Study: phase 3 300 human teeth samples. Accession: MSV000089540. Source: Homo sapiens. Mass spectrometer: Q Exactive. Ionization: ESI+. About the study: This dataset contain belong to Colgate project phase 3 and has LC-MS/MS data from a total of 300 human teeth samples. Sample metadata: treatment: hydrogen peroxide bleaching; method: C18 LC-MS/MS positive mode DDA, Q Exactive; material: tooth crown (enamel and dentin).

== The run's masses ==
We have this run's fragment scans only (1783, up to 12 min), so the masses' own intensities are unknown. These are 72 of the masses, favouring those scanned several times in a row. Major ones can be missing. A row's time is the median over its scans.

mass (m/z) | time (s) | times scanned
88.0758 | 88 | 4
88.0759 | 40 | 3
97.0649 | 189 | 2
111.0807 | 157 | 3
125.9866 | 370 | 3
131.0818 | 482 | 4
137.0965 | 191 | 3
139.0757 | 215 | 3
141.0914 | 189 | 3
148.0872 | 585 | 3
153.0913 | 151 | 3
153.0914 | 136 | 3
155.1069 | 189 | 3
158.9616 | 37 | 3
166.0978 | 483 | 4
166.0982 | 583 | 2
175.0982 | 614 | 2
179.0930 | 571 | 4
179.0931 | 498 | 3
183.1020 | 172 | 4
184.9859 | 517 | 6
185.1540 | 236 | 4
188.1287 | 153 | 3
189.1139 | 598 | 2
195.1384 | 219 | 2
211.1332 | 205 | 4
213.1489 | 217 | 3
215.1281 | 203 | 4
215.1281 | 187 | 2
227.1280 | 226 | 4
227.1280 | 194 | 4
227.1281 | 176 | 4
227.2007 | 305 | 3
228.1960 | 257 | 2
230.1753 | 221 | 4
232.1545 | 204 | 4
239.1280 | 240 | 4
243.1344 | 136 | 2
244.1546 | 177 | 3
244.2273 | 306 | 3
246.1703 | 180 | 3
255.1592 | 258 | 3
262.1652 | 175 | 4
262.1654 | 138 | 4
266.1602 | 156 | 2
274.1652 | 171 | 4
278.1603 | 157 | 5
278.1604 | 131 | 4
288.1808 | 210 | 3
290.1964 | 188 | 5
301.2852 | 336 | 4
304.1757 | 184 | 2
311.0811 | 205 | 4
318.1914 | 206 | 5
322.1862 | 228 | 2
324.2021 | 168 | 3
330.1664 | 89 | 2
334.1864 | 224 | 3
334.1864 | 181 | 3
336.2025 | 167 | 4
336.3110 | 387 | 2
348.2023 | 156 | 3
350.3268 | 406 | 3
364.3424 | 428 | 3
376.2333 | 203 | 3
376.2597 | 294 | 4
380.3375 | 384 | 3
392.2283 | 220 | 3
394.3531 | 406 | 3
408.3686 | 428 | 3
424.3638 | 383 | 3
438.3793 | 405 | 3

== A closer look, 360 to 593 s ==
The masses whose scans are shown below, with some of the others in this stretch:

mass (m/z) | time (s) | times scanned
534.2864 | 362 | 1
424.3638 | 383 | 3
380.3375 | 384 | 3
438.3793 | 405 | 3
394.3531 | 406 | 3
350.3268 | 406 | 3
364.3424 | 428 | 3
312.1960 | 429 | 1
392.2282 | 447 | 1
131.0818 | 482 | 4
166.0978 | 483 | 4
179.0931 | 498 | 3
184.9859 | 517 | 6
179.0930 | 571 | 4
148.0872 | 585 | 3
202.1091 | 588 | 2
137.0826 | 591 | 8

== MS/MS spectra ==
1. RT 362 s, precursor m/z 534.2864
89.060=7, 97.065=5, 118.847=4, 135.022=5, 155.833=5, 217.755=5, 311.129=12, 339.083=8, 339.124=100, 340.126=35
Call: Low-mass fragments fit 97.065 C6H9O+, 89.060 C4H9O2+.

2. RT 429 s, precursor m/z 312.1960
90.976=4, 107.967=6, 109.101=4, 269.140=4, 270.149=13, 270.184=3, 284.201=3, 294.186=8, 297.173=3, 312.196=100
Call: Ion C20H26NO2+, likely [M+H]+ of C20H25NO2; structure open.
Ranked candidates for C20H25NO2 [M+H]+:
  13% CN(C)c1ccc(C=C2C(=O)C3CCC(C)(C2=O)C3(C)C)cc1
  11% CC1=CC(=O)C(C(C)C)=CC1=Nc1cc(C(C)C)c(O)cc1C
  76% other
Annotated peaks:
  312.196 = C20H26NO2+ precursor
  297.173 = C19H23NO2+•
  294.186 = C20H24NO+ (H2O lost)
  270.149 = C17H20NO2+ (C3H6 lost)
  109.101 = C8H13+

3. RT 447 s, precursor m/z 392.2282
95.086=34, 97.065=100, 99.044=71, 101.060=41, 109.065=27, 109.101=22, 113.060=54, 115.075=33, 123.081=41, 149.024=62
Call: Ion formula probably C18H34NO8+.
Annotated peaks:
  149.024 = C8H5O3+
  123.081 = C8H11O+
  115.075 = C6H11O2+
  113.060 = C6H9O2+
  109.101 = C8H13+
  109.065 = C7H9O+
  101.060 = C5H9O2+
  99.044 = C5H7O2+
  97.065 = C6H9O+
  95.086 = C7H11+

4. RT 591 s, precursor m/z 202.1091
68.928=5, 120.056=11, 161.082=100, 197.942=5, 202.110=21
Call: The ion is C10H12N5+.
Annotated peaks:
  202.110 = C10H12N5+ precursor
  161.082 = C8H9N4+ (C2H3N lost)
  120.056 = C6H6N3+ (C4H6N2 lost)

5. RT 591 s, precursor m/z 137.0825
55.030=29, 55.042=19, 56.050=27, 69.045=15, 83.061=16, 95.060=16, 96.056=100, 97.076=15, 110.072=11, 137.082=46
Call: The ion is C6H9N4+.
Annotated peaks:
  137.082 = C6H9N4+ precursor
  110.072 = C5H8N3+ (HCN lost)
  97.076 = C5H9N2+ (CN2 lost)
  96.056 = C4H6N3+ (C2H3N lost)
  95.060 = C5H7N2+ (CH2N2 lost)
  83.061 = C4H7N2+ (C2H2N2 lost)
  69.045 = C3H5N2+ (C3H4N2 lost)
  56.050 = C3H6N+ (C3H3N3 lost)
  55.030 = C2H3N2+ (C4H6N2 lost)

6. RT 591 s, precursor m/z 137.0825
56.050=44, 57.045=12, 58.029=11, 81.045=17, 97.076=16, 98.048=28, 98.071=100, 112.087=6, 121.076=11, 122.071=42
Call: The ion is C6H9N4+.
Annotated peaks:
  98.071 = C4H8N3+ (C2HN lost)
  97.076 = C5H9N2+ (CN2 lost)
  81.045 = C4H5N2+ (C2H4N2 lost)
  57.045 = C2H5N2+ (C4H4N2 lost)
  56.050 = C3H6N+ (C3H3N3 lost)

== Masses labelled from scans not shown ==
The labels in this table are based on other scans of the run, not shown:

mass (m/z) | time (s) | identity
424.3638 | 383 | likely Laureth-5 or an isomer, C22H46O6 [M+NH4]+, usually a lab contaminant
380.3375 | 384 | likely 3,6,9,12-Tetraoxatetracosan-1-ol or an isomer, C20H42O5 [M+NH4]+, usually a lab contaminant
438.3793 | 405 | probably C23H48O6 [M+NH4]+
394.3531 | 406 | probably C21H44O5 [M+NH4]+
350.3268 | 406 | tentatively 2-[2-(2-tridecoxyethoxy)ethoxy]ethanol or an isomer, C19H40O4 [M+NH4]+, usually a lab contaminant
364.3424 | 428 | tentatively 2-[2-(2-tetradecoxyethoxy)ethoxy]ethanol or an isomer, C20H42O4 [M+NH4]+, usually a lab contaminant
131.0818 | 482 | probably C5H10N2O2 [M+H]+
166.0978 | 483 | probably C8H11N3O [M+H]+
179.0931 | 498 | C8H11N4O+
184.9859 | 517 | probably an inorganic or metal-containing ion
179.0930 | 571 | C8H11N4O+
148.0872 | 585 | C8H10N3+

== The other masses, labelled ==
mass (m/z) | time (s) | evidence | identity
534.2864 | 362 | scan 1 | unlabelled
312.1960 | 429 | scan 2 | probably C20H25NO2 [M+H]+
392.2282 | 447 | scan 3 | tentatively C18H34NO8+
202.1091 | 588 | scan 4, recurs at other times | C10H12N5+ (perhaps background, or a peak's tail)
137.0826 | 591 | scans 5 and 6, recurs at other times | C6H9N4+ (perhaps background, or a peak's tail)